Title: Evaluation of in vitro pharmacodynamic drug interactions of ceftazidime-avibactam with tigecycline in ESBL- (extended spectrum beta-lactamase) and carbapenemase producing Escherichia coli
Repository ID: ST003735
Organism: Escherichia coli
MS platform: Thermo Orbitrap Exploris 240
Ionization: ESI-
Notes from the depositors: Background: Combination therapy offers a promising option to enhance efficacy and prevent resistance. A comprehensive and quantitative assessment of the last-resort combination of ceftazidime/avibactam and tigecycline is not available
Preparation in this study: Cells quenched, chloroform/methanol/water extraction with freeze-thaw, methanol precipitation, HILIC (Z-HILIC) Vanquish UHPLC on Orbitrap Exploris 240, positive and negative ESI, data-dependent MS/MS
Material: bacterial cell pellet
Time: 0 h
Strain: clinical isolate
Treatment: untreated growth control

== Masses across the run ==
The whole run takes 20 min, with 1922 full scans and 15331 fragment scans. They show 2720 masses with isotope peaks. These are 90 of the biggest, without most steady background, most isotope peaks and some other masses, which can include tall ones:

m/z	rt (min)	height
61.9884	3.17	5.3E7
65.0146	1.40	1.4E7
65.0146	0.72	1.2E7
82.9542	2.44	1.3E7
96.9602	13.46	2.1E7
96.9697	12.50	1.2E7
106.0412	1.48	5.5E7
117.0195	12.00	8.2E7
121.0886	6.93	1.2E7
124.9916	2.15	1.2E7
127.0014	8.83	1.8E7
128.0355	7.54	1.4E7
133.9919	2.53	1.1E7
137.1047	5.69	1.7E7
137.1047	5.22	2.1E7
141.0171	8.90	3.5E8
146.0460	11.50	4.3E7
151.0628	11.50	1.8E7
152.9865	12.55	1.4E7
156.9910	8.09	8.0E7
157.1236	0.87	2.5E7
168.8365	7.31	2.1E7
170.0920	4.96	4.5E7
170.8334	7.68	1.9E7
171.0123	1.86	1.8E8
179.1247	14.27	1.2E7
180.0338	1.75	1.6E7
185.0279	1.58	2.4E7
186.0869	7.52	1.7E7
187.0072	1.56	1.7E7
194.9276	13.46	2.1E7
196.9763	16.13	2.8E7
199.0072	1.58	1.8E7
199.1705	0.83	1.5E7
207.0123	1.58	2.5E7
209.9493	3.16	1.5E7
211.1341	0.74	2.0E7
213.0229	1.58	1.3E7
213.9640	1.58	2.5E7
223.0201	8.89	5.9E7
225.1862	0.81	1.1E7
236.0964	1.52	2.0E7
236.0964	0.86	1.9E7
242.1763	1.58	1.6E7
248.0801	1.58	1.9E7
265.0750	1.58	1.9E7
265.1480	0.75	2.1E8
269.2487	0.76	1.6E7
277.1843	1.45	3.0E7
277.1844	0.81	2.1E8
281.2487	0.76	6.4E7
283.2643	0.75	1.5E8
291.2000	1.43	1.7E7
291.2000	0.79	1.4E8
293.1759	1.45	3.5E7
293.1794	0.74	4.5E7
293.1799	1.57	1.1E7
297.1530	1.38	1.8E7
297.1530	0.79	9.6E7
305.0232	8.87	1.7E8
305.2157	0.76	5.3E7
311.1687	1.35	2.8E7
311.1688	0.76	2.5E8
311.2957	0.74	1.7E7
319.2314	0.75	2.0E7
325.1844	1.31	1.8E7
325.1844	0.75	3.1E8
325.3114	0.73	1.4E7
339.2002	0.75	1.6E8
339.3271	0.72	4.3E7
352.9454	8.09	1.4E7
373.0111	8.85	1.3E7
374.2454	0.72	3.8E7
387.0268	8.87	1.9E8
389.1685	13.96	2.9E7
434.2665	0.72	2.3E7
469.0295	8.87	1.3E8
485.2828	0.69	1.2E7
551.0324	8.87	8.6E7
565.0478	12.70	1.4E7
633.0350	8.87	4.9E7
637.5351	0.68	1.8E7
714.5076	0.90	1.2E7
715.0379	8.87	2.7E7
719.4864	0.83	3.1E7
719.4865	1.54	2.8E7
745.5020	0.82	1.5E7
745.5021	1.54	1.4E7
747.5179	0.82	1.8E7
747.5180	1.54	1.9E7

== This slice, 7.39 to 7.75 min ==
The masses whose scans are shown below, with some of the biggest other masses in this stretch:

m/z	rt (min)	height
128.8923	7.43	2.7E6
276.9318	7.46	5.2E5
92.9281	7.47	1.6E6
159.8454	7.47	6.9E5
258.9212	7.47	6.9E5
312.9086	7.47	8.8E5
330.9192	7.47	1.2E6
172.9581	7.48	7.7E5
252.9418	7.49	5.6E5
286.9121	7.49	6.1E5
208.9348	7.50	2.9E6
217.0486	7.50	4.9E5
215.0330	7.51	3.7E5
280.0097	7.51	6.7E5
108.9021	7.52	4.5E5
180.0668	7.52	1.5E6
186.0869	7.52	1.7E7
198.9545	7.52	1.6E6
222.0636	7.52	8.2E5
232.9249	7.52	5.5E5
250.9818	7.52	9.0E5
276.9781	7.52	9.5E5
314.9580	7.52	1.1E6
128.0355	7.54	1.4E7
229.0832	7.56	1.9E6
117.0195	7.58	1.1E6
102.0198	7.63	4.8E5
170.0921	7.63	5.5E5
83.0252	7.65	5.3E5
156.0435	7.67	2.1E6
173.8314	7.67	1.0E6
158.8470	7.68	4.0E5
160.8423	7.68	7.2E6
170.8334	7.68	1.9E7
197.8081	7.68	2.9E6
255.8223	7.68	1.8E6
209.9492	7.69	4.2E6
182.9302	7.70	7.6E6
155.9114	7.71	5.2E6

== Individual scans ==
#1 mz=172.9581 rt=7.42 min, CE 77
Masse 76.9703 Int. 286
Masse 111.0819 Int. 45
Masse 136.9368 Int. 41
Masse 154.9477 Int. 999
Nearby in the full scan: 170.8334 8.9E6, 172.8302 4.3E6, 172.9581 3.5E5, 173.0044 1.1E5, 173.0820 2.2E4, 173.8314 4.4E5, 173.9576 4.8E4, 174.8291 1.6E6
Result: Likely inorganic or metal-containing ion. A better scan would help confirm this. Confidence 0.78. The spectrum may be mixed.

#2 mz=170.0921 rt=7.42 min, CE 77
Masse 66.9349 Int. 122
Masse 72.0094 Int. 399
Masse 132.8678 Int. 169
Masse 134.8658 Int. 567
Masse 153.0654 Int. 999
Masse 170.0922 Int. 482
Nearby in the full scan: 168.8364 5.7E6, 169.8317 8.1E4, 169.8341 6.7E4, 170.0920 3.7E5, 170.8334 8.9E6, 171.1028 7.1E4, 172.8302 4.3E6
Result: Neutral losses: NH3 to 153.0654.

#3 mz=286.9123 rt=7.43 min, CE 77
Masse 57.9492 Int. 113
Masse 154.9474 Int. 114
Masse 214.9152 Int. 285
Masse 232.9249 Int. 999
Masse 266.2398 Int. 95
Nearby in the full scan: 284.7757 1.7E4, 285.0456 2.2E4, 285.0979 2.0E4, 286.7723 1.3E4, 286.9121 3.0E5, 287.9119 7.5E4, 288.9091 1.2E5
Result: Ranked ion formulas (unconfirmed): C10H5BrClO3- 0.12.

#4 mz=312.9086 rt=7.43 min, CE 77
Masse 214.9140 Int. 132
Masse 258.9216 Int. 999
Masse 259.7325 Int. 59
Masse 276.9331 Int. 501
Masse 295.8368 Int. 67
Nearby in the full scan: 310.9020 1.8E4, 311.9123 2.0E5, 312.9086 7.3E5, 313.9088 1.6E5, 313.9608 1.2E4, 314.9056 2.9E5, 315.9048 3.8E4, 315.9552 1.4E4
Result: Likely silver adduct ion: AgC8H4N3O2S-. Confidence 0.55.

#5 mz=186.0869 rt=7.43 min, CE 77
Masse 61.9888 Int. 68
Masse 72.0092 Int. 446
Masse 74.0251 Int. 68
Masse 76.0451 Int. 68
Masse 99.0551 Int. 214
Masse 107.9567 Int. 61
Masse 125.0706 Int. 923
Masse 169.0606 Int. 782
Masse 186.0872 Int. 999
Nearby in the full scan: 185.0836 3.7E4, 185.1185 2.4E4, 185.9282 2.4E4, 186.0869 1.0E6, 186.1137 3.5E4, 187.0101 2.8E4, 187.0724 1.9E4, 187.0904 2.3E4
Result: Neutral losses: NH3 to 169.0606.

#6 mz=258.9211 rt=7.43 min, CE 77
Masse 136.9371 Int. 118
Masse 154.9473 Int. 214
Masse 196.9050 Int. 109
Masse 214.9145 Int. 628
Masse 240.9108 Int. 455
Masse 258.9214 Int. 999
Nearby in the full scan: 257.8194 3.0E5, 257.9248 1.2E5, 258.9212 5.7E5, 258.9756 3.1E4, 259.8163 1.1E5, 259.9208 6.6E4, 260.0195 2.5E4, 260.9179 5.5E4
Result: Likely inorganic or metal-containing ion. Confidence 0.80.

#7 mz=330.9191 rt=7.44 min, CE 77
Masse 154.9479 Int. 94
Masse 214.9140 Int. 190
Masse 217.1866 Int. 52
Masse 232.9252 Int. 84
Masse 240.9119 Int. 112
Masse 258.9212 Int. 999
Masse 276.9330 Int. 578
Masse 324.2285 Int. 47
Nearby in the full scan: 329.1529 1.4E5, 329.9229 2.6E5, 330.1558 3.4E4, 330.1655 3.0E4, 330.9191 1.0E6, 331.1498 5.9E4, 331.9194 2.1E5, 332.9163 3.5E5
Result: Likely inorganic or metal-containing ion. Confidence 0.80.

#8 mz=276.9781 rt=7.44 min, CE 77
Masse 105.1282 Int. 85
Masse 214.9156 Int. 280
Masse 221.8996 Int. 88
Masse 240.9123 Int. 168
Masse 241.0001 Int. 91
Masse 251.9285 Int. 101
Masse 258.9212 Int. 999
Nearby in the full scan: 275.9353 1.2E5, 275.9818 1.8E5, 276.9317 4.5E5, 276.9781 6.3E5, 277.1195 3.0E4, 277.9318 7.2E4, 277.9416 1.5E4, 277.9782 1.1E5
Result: Likely inorganic or metal-containing ion. Confidence 0.80.

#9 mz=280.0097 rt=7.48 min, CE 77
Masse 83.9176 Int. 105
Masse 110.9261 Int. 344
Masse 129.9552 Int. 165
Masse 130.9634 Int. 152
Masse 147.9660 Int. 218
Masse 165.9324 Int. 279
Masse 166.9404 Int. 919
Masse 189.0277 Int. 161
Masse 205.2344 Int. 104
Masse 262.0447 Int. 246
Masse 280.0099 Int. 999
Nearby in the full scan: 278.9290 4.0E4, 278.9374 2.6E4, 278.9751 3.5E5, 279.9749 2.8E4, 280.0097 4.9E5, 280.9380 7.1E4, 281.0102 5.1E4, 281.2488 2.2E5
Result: Likely inorganic or metal-containing ion. Confidence 0.80.

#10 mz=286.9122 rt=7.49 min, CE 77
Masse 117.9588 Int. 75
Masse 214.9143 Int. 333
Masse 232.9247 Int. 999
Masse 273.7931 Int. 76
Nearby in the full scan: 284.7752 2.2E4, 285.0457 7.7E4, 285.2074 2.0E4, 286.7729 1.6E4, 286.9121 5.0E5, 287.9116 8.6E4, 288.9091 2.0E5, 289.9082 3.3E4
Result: Likely inorganic or metal-containing ion. Confidence 0.65.

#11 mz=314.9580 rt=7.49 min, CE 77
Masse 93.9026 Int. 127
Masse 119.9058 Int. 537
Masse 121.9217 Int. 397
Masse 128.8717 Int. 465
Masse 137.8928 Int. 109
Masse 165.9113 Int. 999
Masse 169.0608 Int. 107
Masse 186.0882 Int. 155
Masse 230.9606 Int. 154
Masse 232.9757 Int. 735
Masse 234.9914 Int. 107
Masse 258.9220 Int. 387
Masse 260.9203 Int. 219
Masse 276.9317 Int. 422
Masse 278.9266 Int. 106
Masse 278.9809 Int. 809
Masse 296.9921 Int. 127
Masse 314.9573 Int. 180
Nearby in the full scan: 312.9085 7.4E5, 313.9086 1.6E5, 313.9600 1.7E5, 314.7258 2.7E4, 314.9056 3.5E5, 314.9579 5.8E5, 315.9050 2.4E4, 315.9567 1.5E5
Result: Likely inorganic or metal-containing ion. Confidence 0.80.

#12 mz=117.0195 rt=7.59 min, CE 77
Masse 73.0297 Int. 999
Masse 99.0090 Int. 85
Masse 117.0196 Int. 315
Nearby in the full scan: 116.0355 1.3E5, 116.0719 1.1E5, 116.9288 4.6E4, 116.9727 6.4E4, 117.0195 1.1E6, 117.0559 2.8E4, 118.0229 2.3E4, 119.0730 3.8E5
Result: Ion C4H5O4-, likely [M-H]- of C4H6O4; structure open. Confidence 0.96.
Peak assignments:
- 73.0297: C3H5O2-
- 99.0090: C4H3O3-
- 117.0196: C4H5O4- precursor
Candidates for C4H6O4 [M-H]-, with the chance of each:
- Succinic acid, O=C(O)CCC(=O)O (0.36)
- other (0.64)

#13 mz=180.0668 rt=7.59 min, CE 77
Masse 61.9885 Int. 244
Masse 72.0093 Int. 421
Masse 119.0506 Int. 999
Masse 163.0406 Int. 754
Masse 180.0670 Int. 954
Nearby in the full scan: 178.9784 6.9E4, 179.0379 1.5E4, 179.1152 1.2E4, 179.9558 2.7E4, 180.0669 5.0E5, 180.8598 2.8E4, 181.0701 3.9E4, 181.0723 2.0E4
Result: Composition C9H10NO3-; not identified further. Confidence 1.00. Class: Carboxylic acids and derivatives.
Peak assignments:
- 72.0093: C2H2NO2-
- 119.0506: C8H7O-
- 163.0406: C9H7O3-
- 180.0670: C9H10NO3- precursor

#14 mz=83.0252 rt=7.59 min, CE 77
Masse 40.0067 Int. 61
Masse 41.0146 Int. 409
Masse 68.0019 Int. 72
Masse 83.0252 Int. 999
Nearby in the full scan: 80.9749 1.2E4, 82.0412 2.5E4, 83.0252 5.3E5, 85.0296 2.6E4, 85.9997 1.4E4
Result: Ion C3H3N2O-, likely [M-H]- of C3H4N2O; structure open. Confidence 0.99.
Peak assignments:
- 68.0019: C2N2O-•
- 83.0252: C3H3N2O- precursor
Candidates for C3H4N2O [M-H]-, with the chance of each:
- N-cyanoacetamide, CC(=O)NC#N (0.43)
- other (0.57)

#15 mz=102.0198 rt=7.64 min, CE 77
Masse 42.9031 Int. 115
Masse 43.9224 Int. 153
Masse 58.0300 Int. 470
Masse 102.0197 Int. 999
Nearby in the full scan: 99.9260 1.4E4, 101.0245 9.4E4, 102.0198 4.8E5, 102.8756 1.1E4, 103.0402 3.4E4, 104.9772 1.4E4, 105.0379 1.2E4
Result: Ion C3H4NO3-, likely [M-H]- of C3H5NO3; structure open. Confidence 0.98.
Peak assignments:
- 58.0300: C2H4NO-
- 102.0197: C3H4NO3- precursor
Candidates for C3H5NO3 [M-H]-, with the chance of each:
- N-formylglycine, O=CNCC(=O)O (0.36)
- 3-amino-3-oxopropanoic acid, NC(=O)CC(=O)O (0.18)
- other (0.46)

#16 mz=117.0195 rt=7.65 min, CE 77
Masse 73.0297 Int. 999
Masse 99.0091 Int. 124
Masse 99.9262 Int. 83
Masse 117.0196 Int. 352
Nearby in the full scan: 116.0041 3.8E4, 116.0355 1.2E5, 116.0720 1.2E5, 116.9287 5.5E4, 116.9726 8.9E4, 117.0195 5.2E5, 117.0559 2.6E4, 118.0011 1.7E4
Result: Ion C4H5O4-, likely [M-H]- of C4H6O4; structure open. Confidence 0.97.
Peak assignments:
- 73.0297: C3H5O2-
- 99.0091: C4H3O3-
- 117.0196: C4H5O4- precursor
Candidates for C4H6O4 [M-H]-, with the chance of each:
- Succinic acid, O=C(O)CCC(=O)O (0.37)
- other (0.63)

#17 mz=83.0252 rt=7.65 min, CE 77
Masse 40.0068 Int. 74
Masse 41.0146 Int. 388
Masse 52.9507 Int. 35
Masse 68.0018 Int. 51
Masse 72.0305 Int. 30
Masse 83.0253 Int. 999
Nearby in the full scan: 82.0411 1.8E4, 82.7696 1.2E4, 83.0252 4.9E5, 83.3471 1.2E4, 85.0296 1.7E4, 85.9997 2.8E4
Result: Ion C3H3N2O-, likely [M-H]- of C3H4N2O; structure open. Confidence 0.98.
Peak assignments:
- 68.0018: C2N2O-•
- 83.0253: C3H3N2O- precursor
Candidates for C3H4N2O [M-H]-, with the chance of each:
- N-cyanoacetamide, CC(=O)NC#N (0.43)
- other (0.57)

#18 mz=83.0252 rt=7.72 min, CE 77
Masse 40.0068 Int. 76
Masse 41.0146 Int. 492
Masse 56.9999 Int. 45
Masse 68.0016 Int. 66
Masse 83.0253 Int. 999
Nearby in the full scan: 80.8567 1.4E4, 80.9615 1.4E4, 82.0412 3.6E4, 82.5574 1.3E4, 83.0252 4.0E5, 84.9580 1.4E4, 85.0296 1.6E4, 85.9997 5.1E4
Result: Ion C3H3N2O-, likely [M-H]- of C3H4N2O; structure open. Confidence 0.99.
Peak assignments:
- 68.0016: C2N2O-•
- 83.0253: C3H3N2O- precursor
Candidates for C3H4N2O [M-H]-, with the chance of each:
- N-cyanoacetamide, CC(=O)NC#N (0.43)
- other (0.57)

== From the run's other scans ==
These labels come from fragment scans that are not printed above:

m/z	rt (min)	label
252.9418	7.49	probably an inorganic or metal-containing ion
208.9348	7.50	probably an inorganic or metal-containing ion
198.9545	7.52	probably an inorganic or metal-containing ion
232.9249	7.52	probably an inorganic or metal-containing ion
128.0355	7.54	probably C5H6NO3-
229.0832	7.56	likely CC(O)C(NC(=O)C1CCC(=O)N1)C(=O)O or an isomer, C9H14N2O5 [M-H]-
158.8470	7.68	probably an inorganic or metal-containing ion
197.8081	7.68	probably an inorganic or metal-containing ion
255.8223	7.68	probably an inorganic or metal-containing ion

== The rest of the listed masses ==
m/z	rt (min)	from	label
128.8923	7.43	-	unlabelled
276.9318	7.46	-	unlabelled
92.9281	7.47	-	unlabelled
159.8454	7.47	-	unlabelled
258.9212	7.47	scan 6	probably an inorganic or metal-containing ion
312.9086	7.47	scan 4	probably a silver adduct ion
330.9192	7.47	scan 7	probably an inorganic or metal-containing ion
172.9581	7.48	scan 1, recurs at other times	probably an inorganic or metal-containing ion (perhaps background, or a peak's tail)
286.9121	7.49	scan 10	probably an inorganic or metal-containing ion
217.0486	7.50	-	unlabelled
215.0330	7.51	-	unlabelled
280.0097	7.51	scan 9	probably an inorganic or metal-containing ion
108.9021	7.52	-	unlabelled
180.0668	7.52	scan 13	C9H10NO3-
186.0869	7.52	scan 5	unlabelled
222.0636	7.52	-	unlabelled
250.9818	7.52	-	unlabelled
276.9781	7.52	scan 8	probably an inorganic or metal-containing ion
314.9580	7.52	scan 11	probably an inorganic or metal-containing ion
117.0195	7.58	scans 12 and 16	probably C4H6O4 [M-H]-
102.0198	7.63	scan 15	probably C3H5NO3 [M-H]-
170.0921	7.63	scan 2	unlabelled
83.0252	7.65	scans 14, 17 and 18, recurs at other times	probably C3H4N2O [M-H]- (perhaps background, or a peak's tail)
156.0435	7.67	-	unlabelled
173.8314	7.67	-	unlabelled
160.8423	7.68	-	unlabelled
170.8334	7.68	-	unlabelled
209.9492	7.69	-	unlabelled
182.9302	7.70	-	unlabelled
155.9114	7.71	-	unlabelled